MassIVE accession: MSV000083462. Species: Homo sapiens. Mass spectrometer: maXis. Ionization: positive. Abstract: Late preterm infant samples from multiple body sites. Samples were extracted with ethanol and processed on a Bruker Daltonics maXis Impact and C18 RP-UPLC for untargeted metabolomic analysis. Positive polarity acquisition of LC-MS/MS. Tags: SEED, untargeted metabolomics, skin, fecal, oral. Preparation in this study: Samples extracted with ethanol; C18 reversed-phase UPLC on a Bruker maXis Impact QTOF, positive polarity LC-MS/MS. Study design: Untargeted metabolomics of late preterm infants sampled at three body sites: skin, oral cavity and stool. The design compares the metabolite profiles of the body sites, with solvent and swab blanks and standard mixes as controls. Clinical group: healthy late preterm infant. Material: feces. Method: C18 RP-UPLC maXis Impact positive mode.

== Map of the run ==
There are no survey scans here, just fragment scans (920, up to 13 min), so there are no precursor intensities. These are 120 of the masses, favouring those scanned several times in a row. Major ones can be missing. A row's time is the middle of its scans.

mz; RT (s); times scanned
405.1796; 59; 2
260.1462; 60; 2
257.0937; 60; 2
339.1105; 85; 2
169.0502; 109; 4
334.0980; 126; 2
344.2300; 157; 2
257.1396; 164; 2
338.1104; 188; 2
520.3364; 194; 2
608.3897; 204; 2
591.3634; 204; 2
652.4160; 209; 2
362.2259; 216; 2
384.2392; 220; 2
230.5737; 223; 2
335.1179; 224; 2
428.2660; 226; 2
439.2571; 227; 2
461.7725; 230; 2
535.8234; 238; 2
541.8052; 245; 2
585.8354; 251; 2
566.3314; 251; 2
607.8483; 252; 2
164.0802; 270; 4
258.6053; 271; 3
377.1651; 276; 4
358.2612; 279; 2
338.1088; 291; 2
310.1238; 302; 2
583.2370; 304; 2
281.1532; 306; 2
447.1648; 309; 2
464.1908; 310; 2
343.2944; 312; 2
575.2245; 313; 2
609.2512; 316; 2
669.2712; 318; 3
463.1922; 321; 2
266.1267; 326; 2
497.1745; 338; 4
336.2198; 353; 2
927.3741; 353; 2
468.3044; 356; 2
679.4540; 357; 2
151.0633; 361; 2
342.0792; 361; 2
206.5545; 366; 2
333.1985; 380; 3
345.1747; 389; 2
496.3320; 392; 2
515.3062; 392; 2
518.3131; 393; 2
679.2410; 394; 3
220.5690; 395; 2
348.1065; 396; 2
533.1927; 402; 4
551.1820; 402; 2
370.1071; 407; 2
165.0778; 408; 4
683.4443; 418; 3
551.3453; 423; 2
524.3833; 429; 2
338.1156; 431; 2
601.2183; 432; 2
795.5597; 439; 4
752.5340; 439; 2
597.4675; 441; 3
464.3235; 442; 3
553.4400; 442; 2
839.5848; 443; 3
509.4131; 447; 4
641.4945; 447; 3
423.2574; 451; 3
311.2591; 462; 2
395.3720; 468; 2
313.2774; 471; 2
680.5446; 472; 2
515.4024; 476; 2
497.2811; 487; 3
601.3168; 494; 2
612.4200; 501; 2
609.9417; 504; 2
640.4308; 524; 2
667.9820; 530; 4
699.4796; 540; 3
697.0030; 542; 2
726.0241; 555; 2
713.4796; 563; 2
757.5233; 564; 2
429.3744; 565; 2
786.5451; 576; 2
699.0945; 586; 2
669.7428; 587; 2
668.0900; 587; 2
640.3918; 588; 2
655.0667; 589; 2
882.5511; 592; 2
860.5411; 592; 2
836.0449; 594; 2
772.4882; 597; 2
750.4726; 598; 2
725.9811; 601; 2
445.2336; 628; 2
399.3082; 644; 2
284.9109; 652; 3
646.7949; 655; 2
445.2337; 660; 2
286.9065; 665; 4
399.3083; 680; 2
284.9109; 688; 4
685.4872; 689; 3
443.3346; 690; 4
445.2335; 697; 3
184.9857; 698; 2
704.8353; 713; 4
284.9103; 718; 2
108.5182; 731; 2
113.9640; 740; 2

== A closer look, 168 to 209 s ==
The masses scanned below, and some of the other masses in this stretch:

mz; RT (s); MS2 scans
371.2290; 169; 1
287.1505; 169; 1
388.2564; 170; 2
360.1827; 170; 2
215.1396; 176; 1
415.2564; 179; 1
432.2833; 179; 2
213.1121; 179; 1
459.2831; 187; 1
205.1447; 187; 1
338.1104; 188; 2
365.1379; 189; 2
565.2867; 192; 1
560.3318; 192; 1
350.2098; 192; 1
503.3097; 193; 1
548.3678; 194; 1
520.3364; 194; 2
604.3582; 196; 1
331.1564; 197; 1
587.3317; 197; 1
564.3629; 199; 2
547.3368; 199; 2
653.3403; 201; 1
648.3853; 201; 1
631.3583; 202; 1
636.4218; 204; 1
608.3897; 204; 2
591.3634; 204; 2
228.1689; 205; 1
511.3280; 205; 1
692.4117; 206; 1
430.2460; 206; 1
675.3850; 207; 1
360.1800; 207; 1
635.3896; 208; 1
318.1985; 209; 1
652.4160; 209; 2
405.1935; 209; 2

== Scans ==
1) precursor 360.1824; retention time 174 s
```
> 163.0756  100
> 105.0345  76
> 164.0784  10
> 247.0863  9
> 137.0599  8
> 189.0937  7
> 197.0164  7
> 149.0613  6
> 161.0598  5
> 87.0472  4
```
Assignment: [M+NH4]+ of C20H22O5; best candidate, uncertain: Di(propylene glycol) dibenzoate, CC(COCC(C)OC(=O)c1ccccc1)OC(=O)c1ccccc1. Class: Benzene and substituted derivatives.
Structure candidates for C20H22O5 [M+NH4]+, most likely first:
- Di(propylene glycol) dibenzoate, CC(COCC(C)OC(=O)c1ccccc1)OC(=O)c1ccccc1 61%
- 2-(2-benzoyloxypropoxy)propyl benzoate, CC(COC(=O)c1ccccc1)OCC(C)OC(=O)c1ccccc1 14%
- 2-(1-benzoyloxypropan-2-yloxy)propyl benzoate, CC(COC(=O)c1ccccc1)OC(C)COC(=O)c1ccccc1 6%
- 3-(3-benzoyloxypropoxy)propyl benzoate, O=C(OCCCOCCCOC(=O)c1ccccc1)c1ccccc1 4%
- not listed 15%
Peak assignments:
- 189.0937: C12H13O2+
- 163.0756: C10H11O2+
- 161.0598: C10H9O2+
- 149.0613: C9H9O2+
- 137.0599: C8H9O2+
- 105.0345: C7H5O+

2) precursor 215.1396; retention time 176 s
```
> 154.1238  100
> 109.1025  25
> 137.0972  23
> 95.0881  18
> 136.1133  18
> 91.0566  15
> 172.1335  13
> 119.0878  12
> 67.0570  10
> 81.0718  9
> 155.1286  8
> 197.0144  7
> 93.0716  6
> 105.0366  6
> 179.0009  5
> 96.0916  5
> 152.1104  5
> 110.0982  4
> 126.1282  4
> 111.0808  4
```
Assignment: Ion formula probably C10H19N2O3+.
Structure candidates for C10H18N2O3 [M+H]+, most likely first:
- 2-[1-[(carbamoylamino)methyl]cyclohexyl]acetic acid, NC(=O)NCC1(CC(=O)O)CCCCC1 23%
- not listed 77%
Peak assignments:
- 172.1335: C9H18NO2+
- 154.1238: C9H16NO+
- 137.0972: C9H13O+
- 136.1133: C9H14N+
- 119.0878: C9H11+
- 109.1025: C8H13+
- 93.0716: C7H9+
- 91.0566: C7H7+
- 81.0718: C6H9+

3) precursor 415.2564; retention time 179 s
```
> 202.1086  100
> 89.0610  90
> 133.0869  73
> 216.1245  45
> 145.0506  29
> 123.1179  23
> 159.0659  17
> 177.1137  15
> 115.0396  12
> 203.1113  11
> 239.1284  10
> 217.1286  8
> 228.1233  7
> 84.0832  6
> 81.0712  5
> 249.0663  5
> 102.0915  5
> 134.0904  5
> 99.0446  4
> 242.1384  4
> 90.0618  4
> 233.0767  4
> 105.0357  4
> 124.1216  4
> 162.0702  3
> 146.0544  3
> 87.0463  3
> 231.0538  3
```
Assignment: The ion is C18H39O10+. Class: Organooxygen compounds.
Peak assignments:
- 177.1137: C8H17O4+
- 159.0659: C7H11O4+
- 145.0506: C6H9O4+
- 133.0869: C6H13O3+
- 123.1179: C9H15+
- 115.0396: C5H7O3+
- 99.0446: C5H7O2+
- 89.0610: C4H9O2+
- 81.0712: C6H9+

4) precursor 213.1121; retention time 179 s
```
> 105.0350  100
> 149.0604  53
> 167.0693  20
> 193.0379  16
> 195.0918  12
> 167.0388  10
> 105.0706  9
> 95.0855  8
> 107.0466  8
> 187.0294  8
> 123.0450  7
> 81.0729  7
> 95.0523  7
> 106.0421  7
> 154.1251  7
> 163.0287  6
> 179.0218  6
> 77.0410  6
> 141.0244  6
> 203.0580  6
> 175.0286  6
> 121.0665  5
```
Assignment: Likely formula C11H16O4 ([M+H]+, ion C11H17O4+). A better scan would help confirm this.
Structure candidates for C11H16O4 [M+H]+, most likely first:
- 4-(3-hydroxypropyl)-2,6-dimethoxyphenol, COc1cc(CCCO)cc(OC)c1O 10%
- 2-[2-hydroxyethoxy(phenyl)methoxy]ethanol, OCCOC(OCCO)c1ccccc1 3%
- not listed 87%
Peak assignments:
- 167.0693: C9H11O3+
- 149.0604: C9H9O2+
- 123.0450: C7H7O2+
- 121.0665: C8H9O+
- 105.0706: C8H9+
- 105.0350: C7H5O+
- 95.0855: C7H11+

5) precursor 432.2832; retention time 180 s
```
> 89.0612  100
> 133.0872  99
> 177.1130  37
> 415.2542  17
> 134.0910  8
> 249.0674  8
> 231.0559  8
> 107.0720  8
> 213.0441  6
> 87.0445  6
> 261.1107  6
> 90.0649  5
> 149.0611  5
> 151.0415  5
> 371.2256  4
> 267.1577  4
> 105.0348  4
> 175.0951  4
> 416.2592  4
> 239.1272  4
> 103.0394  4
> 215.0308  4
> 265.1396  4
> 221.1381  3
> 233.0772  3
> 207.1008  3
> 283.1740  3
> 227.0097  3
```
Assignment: Likely Nonaethylene glycol, OCCOCCOCCOCCOCCOCCOCCOCCOCCO (C18H38O10, [M+NH4]+). Class: Organooxygen compounds.
Structure candidates for C18H38O10 [M+NH4]+, most likely first:
- Nonaethylene glycol, OCCOCCOCCOCCOCCOCCOCCOCCOCCO 85%
- not listed 15%
Peak assignments:
- 415.2542: C18H39O10+
- 371.2256: C16H35O9+ from *OCCOCCOCCOCCOCCOCCOCCOCCO
- 177.1130: C8H17O4+ from *CCOCCOCCOCCO
- 151.0415: C8H7O3+
- 149.0611: C9H9O2+
- 133.0872: C6H13O3+ from *CCOCCOCCO
- 107.0720: C4H11O3+ from *OCCOCCO
- 105.0348: C7H5O+
- 89.0612: C4H9O2+ from *CCOCCO
- 87.0445: C4H7O2+

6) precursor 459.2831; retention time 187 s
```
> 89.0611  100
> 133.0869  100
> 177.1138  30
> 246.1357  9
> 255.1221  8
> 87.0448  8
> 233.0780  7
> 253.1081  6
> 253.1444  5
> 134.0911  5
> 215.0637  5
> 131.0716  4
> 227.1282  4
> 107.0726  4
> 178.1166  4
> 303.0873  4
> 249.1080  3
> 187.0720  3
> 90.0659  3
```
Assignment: Likely decaethylene glycol, OCCOCCOCCOCCOCCOCCOCCOCCOCCOCCO (C20H42O11, [M+H]+). Class: Organooxygen compounds.
Structure candidates for C20H42O11 [M+H]+, most likely first:
- decaethylene glycol, OCCOCCOCCOCCOCCOCCOCCOCCOCCOCCO 85%
- not listed 15%
Peak assignments:
- 227.1282: C12H19O4+
- 177.1138: C8H17O4+ from *CCOCCOCCOCCO
- 133.0869: C6H13O3+ from *CCOCCOCCO
- 131.0716: C6H11O3+
- 89.0611: C4H9O2+ from *CCOCCO
- 87.0448: C4H7O2+

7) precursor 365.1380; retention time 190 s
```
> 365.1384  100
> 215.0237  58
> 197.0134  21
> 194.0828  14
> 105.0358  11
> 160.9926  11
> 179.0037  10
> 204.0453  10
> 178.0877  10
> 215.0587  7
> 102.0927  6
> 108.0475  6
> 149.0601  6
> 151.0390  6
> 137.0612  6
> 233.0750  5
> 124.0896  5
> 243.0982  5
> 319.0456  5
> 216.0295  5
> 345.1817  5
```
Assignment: Ion formula probably C20H22NaO5+. A better scan would help confirm this. Some main peaks are unassigned, so the spectrum may be mixed.

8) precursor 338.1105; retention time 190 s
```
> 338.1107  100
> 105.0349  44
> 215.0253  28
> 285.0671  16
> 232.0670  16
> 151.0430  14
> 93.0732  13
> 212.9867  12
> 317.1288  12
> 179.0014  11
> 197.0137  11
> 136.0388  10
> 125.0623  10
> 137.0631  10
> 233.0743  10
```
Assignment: Ion formula probably C18H18NaO5+. What was isolated is the M+1 isotope of that ion.

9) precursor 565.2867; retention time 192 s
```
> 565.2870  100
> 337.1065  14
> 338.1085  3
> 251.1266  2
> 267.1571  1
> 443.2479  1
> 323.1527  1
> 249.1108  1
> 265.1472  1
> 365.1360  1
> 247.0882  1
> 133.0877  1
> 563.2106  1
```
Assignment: The ion is C24H46NaO13+. Another ion of the same compound would help confirm this.

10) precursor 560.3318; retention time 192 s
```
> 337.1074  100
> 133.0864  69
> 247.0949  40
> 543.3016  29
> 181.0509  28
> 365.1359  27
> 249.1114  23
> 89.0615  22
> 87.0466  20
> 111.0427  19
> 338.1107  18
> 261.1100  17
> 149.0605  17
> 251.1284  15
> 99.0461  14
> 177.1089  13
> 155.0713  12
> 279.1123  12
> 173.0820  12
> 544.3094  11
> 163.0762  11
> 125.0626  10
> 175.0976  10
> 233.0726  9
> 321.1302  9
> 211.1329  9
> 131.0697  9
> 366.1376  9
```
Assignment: Likely formula C24H46O13 ([M+NH4]+, ion C24H50NO13+). A better scan would help confirm this.
Peak assignments:
- 543.3016: C24H47O13+
- 251.1284: C14H19O4+
- 249.1114: C14H17O4+
- 247.0949: C14H15O4+
- 211.1329: C12H19O3+
- 181.0509: C9H9O4+
- 175.0976: C8H15O4+
- 173.0820: C8H13O4+
- 163.0762: C10H11O2+
- 155.0713: C8H11O3+
- 149.0605: C9H9O2+
- 133.0864: C6H13O3+
- 131.0697: C6H11O3+
- 99.0461: C5H7O2+
- 89.0615: C4H9O2+

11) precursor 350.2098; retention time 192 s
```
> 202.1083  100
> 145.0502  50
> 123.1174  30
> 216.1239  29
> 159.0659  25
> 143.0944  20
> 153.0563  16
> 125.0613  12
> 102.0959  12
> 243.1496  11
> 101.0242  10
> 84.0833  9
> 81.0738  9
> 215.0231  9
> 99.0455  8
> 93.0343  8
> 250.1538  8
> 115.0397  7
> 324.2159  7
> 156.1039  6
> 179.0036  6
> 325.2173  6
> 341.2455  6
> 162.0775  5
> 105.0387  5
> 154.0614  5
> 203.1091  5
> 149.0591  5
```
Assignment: [M+H]+ of C18H27N3O4; a weak lead is Ile-Ala-Phe, CCC(C)C(N)C(=O)NC(C)C(=O)NC(Cc1ccccc1)C(=O)O or something close to it. A better scan would help confirm this.
Peak assignments:
- 250.1538: C13H20N3O2+
- 243.1496: C15H19N2O+
- 216.1239: C10H18NO4+
- 202.1083: C9H16NO4+
- 162.0775: C6H12NO4+
- 159.0659: C7H11O4+
- 156.1039: C8H14NO2+
- 153.0563: C8H9O3+
- 145.0502: C6H9O4+
- 125.0613: C7H9O2+
- 123.1174: C9H15+
- 115.0397: C5H7O3+
- 101.0242: C4H5O3+
- 99.0455: C5H7O2+
- 93.0343: C6H5O+

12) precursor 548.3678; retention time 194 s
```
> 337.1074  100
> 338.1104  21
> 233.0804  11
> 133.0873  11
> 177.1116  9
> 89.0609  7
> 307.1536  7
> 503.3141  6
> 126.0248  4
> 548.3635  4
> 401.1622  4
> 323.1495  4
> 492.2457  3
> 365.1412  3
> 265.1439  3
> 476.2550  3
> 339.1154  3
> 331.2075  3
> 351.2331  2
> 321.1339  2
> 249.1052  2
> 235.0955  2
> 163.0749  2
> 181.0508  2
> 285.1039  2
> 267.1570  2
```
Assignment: Ion formula probably C24H54NO12+. A better scan would help confirm this. Some main peaks are unassigned, so the spectrum may be mixed.

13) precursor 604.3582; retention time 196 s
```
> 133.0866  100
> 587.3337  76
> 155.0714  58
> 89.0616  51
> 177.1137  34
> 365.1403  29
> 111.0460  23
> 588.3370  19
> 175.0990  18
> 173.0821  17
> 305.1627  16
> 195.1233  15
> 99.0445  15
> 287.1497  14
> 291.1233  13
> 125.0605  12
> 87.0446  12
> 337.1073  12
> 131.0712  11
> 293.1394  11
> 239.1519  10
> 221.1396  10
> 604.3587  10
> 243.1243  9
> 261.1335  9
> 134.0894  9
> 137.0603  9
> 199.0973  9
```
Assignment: Likely formula C26H50O14 ([M+NH4]+, ion C26H54NO14+). A better scan would help confirm this.
Peak assignments:
- 604.3587: precursor
- 587.3337: C26H51O14+
- 305.1627: C14H25O7+
- 293.1394: C16H21O5+
- 291.1233: C16H19O5+
- 287.1497: C14H23O6+
- 261.1335: C12H21O6+
- 243.1243: C12H19O5+
- 239.1519: C10H23O6+
- 221.1396: C10H21O5+
- 199.0973: C10H15O4+
- 195.1233: C8H19O5+
- 177.1137: C8H17O4+
- 175.0990: C8H15O4+
- 173.0821: C8H13O4+
- 155.0714: C8H11O3+
- 137.0603: C8H9O2+
- 133.0866: C6H13O3+
- 131.0712: C6H11O3+
- 125.0605: C7H9O2+
- 111.0460: C6H7O2+
- 99.0445: C5H7O2+
- 89.0616: C4H9O2+
- 87.0446: C4H7O2+

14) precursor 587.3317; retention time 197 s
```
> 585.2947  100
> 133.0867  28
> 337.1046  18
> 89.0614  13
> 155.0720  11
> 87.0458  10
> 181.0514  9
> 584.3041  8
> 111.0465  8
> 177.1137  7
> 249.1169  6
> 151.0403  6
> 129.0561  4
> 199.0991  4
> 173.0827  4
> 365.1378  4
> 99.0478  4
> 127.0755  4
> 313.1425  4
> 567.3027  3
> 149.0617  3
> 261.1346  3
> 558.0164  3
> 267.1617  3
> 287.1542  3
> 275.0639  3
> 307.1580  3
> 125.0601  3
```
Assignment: Comes out with scan 13, and together they fit one molecule, C26H50O14, as [M+NH4]+ there and [M+H]+ here. So this ion is probably C26H51O14+.

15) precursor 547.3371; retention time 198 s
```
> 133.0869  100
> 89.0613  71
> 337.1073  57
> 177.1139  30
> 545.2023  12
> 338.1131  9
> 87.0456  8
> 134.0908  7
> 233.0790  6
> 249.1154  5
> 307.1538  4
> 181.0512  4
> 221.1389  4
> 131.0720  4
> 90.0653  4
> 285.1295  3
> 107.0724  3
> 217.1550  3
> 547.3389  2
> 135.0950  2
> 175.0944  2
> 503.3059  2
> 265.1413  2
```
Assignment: Likely dodecaethylene glycol, OCCOCCOCCOCCOCCOCCOCCOCCOCCOCCOCCOCCO (C24H50O13, [M+H]+). Class: Organooxygen compounds.
Structure candidates for C24H50O13 [M+H]+, most likely first:
- dodecaethylene glycol, OCCOCCOCCOCCOCCOCCOCCOCCOCCOCCOCCOCCO 77%
- not listed 23%
Peak assignments:
- 547.3389: precursor
- 249.1154: C14H17O4+
- 177.1139: C8H17O4+ from *CCOCCOCCOCCO
- 133.0869: C6H13O3+ from *CCOCCOCCO
- 89.0613: C4H9O2+ from *CCOCCO
- 87.0456: C4H7O2+

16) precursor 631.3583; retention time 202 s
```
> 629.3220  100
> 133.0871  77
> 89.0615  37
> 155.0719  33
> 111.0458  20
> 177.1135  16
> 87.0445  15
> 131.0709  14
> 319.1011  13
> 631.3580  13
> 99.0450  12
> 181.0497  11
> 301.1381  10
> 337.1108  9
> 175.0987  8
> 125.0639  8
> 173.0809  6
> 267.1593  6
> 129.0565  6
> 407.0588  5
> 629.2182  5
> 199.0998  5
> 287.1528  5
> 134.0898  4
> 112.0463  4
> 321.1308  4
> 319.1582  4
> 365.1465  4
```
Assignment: Ion formula probably C28H55O15+. A better scan would help confirm this.
Peak assignments:
- 631.3580: precursor
- 321.1308: C24H17O+
- 319.1582: C18H23O5+
- 287.1528: C14H23O6+
- 267.1593: C15H23O4+
- 199.0998: C10H15O4+
- 181.0497: C9H9O4+
- 177.1135: C8H17O4+
- 175.0987: C8H15O4+
- 173.0809: C8H13O4+
- 155.0719: C8H11O3+
- 133.0871: C6H13O3+
- 131.0709: C6H11O3+
- 129.0565: C6H9O3+
- 111.0458: C6H7O2+
- 99.0450: C5H7O2+
- 89.0615: C4H9O2+
- 87.0445: C4H7O2+

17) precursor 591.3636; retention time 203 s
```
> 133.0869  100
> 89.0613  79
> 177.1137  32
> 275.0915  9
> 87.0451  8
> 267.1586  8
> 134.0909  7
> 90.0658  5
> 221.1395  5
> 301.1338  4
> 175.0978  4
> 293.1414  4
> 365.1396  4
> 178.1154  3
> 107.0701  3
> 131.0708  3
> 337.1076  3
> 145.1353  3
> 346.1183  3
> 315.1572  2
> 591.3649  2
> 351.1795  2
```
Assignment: Formula C26H54O14, ion [M+H]+. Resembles HO-PEG13-OH (OCCOCCOCCOCCOCCOCCOCCOCCOCCOCCOCCOCCOCCO) but not peak for peak; possibly an isomer.
Peak assignments:
- 591.3649: precursor
- 315.1572: C19H23O4+
- 221.1395: C10H21O5+
- 177.1137: C8H17O4+
- 175.0978: C8H15O4+
- 133.0869: C6H13O3+
- 131.0708: C6H11O3+
- 89.0613: C4H9O2+
- 87.0451: C4H7O2+

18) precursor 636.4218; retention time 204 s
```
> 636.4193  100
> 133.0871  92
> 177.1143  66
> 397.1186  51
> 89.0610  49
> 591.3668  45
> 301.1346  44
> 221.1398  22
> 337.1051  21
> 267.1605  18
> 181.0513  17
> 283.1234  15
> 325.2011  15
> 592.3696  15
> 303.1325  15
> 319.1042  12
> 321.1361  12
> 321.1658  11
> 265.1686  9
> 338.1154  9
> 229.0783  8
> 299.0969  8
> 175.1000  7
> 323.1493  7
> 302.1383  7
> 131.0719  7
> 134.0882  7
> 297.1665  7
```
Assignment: Ion formula probably C28H62NO14+. A better scan would help confirm this.
Peak assignments:
- 636.4193: precursor
- 591.3668: C26H55O14+
- 325.2011: C18H29O5+
- 323.1493: C17H23O6+
- 321.1361: C17H21O6+
- 319.1042: C13H19O9+
- 299.0969: C10H19O10+
- 297.1665: C23H21+
- 267.1605: C15H23O4+
- 221.1398: C10H21O5+
- 181.0513: C9H9O4+
- 177.1143: C8H17O4+
- 133.0871: C6H13O3+
- 131.0719: C6H11O3+
- 89.0610: C4H9O2+

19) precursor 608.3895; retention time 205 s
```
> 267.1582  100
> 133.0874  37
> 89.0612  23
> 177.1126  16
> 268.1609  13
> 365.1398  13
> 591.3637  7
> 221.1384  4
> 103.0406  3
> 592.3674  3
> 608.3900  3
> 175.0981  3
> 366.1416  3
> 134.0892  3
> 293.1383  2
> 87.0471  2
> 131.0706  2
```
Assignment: Appears at about the same time as scan 17, and together they fit one molecule, C26H54O14, as [M+H]+ there and [M+NH4]+ here. Likely HO-PEG13-OH, OCCOCCOCCOCCOCCOCCOCCOCCOCCOCCOCCOCCOCCO (C26H54O14, [M+NH4]+). Class: Organooxygen compounds.
Structure candidates for C26H54O14 [M+NH4]+, most likely first:
- HO-PEG13-OH, OCCOCCOCCOCCOCCOCCOCCOCCOCCOCCOCCOCCOCCO 72%
- not listed 28%
Peak assignments:
- 608.3900: precursor
- 591.3637: C26H55O14+
- 267.1582: C15H23O4+
- 177.1126: C8H17O4+ from *CCOCCOCCOCCO
- 133.0874: C6H13O3+ from *CCOCCOCCO
- 89.0612: C4H9O2+ from *CCOCCO

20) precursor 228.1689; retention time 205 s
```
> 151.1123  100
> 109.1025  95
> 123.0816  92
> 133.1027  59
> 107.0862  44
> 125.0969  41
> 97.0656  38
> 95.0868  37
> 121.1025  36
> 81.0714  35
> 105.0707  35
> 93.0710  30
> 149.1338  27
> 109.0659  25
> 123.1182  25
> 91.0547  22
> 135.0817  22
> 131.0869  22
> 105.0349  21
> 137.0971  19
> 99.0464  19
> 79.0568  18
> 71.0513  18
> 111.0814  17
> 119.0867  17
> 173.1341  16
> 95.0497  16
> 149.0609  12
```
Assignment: Likely formula C13H22O3 ([M+H]+, ion C13H23O3+). What was isolated is the M+1 isotope of that ion.

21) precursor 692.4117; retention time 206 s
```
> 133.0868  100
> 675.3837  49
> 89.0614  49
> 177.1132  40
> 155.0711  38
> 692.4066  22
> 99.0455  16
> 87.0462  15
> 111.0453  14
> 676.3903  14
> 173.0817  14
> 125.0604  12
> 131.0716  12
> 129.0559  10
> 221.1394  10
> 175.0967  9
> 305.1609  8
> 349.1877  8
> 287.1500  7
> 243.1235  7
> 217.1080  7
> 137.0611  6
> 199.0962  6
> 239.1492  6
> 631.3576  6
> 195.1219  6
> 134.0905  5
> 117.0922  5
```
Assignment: Likely formula C30H58O16 ([M+NH4]+, ion C30H62NO16+). A better scan would help confirm this.
Peak assignments:
- 692.4066: precursor
- 675.3837: C30H59O16+
- 631.3576: C28H55O15+
- 349.1877: C16H29O8+
- 305.1609: C14H25O7+
- 287.1500: C14H23O6+
- 243.1235: C12H19O5+
- 239.1492: C10H23O6+
- 221.1394: C10H21O5+
- 217.1080: C10H17O5+
- 199.0962: C10H15O4+
- 195.1219: C8H19O5+
- 177.1132: C8H17O4+
- 175.0967: C8H15O4+
- 173.0817: C8H13O4+
- 155.0711: C8H11O3+
- 137.0611: C8H9O2+
- 133.0868: C6H13O3+
- 131.0716: C6H11O3+
- 129.0559: C6H9O3+
- 125.0604: C7H9O2+
- 117.0922: C6H13O2+
- 111.0453: C6H7O2+
- 99.0455: C5H7O2+
- 89.0614: C4H9O2+
- 87.0462: C4H7O2+

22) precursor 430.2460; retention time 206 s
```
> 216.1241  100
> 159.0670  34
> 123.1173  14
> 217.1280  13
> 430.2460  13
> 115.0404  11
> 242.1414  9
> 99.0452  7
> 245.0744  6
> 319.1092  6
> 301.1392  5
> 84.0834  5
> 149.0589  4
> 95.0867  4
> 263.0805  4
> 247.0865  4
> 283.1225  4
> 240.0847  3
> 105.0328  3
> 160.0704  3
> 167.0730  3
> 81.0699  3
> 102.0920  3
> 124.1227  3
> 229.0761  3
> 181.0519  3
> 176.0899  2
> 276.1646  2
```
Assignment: Likely COC(=O)CCC(=O)OCCN1C(C)(C)CC(OC(=O)CCC(=O)OC)CC1(C)C (C21H35NO8, [M+H]+). Class: Carboxylic acids and derivatives.
Structure candidates for C21H35NO8 [M+H]+, most likely first:
- COC(=O)CCC(=O)OCCN1C(C)(C)CC(OC(=O)CCC(=O)OC)CC1(C)C 76%
- not listed 24%
Peak assignments:
- 430.2460: precursor
- 242.1414: C12H20NO4+
- 216.1241: C10H18NO4+
- 159.0670: C7H11O4+ from *CCOC(=O)CCC(=O)OC
- 149.0589: C9H9O2+
- 123.1173: C9H15+
- 115.0404: C5H7O3+ from *C(=O)CCC(=O)OC
- 99.0452: C5H7O2+
- 95.0867: C7H11+

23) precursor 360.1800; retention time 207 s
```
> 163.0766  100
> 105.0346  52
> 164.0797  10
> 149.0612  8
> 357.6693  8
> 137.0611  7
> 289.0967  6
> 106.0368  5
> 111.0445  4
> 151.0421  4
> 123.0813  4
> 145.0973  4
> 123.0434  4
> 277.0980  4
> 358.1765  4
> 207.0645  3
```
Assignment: [M+NH4]+ of C20H22O5; best candidate, uncertain: Di(propylene glycol) dibenzoate, CC(COCC(C)OC(=O)c1ccccc1)OC(=O)c1ccccc1. Class: Benzene and substituted derivatives.
Structure candidates for C20H22O5 [M+NH4]+, most likely first:
- Di(propylene glycol) dibenzoate, CC(COCC(C)OC(=O)c1ccccc1)OC(=O)c1ccccc1 61%
- 2-(2-benzoyloxypropoxy)propyl benzoate, CC(COC(=O)c1ccccc1)OCC(C)OC(=O)c1ccccc1 14%
- 2-(1-benzoyloxypropan-2-yloxy)propyl benzoate, CC(COC(=O)c1ccccc1)OC(C)COC(=O)c1ccccc1 6%
- 3-(3-benzoyloxypropoxy)propyl benzoate, O=C(OCCCOCCCOC(=O)c1ccccc1)c1ccccc1 4%
- not listed 15%
Peak assignments:
- 163.0766: C10H11O2+
- 149.0612: C9H9O2+
- 137.0611: C8H9O2+
- 111.0445: C6H7O2+
- 105.0346: C7H5O+

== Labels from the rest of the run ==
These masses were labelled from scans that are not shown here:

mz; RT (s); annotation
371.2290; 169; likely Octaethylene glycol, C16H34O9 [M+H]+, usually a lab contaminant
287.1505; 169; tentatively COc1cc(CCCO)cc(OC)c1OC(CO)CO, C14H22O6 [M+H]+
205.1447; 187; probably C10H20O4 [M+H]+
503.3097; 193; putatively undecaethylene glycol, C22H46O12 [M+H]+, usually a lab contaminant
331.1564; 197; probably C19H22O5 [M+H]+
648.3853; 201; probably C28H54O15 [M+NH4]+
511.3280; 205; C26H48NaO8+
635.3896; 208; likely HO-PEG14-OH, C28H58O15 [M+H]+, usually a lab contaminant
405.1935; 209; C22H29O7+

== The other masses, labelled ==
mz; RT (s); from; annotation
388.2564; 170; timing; probably [M+NH4]+ of the molecule that gives 371.2290 (likely Octaethylene glycol), usually a lab contaminant
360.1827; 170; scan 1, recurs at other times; tentatively Di(propylene glycol) dibenzoate, C20H22O5 [M+NH4]+, usually a lab contaminant (perhaps background, or a peak's tail)
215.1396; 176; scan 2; tentatively C10H19N2O3+
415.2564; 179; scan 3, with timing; probably [M+H]+ of the molecule that gives 432.2833 (likely Nonaethylene glycol), usually a lab contaminant
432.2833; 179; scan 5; likely Nonaethylene glycol, C18H38O10 [M+NH4]+, usually a lab contaminant
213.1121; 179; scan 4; probably C11H16O4 [M+H]+
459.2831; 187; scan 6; likely decaethylene glycol, C20H42O11 [M+H]+, usually a lab contaminant
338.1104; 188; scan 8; perhaps an isotope peak of C18H18NaO5+
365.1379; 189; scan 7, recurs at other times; tentatively C20H22NaO5+ (the spectrum may be mixed) (perhaps background, or a peak's tail)
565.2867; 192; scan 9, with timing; probably [M+Na]+ of the molecule that gives 560.3318 (C24H46O13)
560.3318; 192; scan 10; probably C24H46O13 [M+NH4]+
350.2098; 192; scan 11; tentatively Ile-Ala-Phe or an isomer, C18H27N3O4 [M+H]+
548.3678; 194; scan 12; tentatively C24H54NO12+ (the spectrum may be mixed)
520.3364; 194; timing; probably [M+NH4]+ of the molecule that gives 503.3097 (putatively undecaethylene glycol), usually a lab contaminant
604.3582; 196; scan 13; probably C26H50O14 [M+NH4]+
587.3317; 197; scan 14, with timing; probably [M+H]+ of the molecule that gives 604.3582 (C26H50O14)
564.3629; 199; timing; probably [M+NH4]+ of the molecule that gives 547.3368 (likely dodecaethylene glycol), usually a lab contaminant
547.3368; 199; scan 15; likely dodecaethylene glycol, C24H50O13 [M+H]+, usually a lab contaminant
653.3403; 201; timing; probably [M+Na]+ of the molecule that gives 648.3853 (C28H54O15)
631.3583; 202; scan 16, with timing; probably [M+H]+ of the molecule that gives 648.3853 (C28H54O15)
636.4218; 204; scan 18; tentatively C28H62NO14+
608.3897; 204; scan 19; likely HO-PEG13-OH, C26H54O14 [M+NH4]+, usually a lab contaminant
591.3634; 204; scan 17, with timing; probably [M+H]+ of the molecule that gives 608.3897 (likely HO-PEG13-OH), usually a lab contaminant
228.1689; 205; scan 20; perhaps an isotope peak of C13H23O3+
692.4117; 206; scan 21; probably C30H58O16 [M+NH4]+
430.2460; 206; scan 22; likely COC(=O)CCC(=O)OCCN1C(C)(C)CC(OC(=O)CCC(=O)OC)CC1(C)C, C21H35NO8 [M+H]+, usually a lab contaminant
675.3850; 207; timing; probably [M+H]+ of the molecule that gives 692.4117 (C30H58O16)
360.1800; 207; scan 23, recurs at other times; tentatively Di(propylene glycol) dibenzoate, C20H22O5 [M+NH4]+, usually a lab contaminant (perhaps background, or a peak's tail)
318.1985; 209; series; likely an ethoxylated polymer, in a series 44.026 Da apart in neutral mass
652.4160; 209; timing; probably [M+NH4]+ of the molecule that gives 635.3896 (likely HO-PEG14-OH), usually a lab contaminant

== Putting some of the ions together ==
- At 169 s, 2 masses probably come from one molecule, likely Octaethylene glycol (C16H34O9), usually a lab contaminant: 371.2290 [M+H]+ and 388.2564 [M+NH4]+.
- At 179 s, 2 masses probably come from one molecule, likely Nonaethylene glycol (C18H38O10), usually a lab contaminant: 432.2833 [M+NH4]+ and 415.2564 [M+H]+.
- At 192 s, 2 masses probably come from one molecule, C24H46O13: 560.3318 [M+NH4]+ and 565.2867 [M+Na]+.
- At 193 s, 2 masses probably come from one molecule, putatively undecaethylene glycol (C22H46O12), usually a lab contaminant: 503.3097 [M+H]+ and 520.3364 [M+NH4]+.
- At 196 s, 2 masses probably come from one molecule, C26H50O14: 604.3582 [M+NH4]+ and 587.3317 [M+H]+.
- At 199 s, 2 masses probably come from one molecule, likely dodecaethylene glycol (C24H50O13), usually a lab contaminant: 547.3368 [M+H]+ and 564.3629 [M+NH4]+.
- At 201 s, 3 masses probably come from one molecule, C28H54O15: 648.3853 [M+NH4]+, 631.3583 [M+H]+ and 653.3403 [M+Na]+.
- At 204 s, 2 masses probably come from one molecule, likely HO-PEG13-OH (C26H54O14), usually a lab contaminant: 608.3897 [M+NH4]+ and 591.3634 [M+H]+.
- At 206 s, 2 masses probably come from one molecule, C30H58O16: 692.4117 [M+NH4]+ and 675.3850 [M+H]+.
- At 208 s, 2 masses probably come from one molecule, likely HO-PEG14-OH (C28H58O15), usually a lab contaminant: 635.3896 [M+H]+ and 652.4160 [M+NH4]+.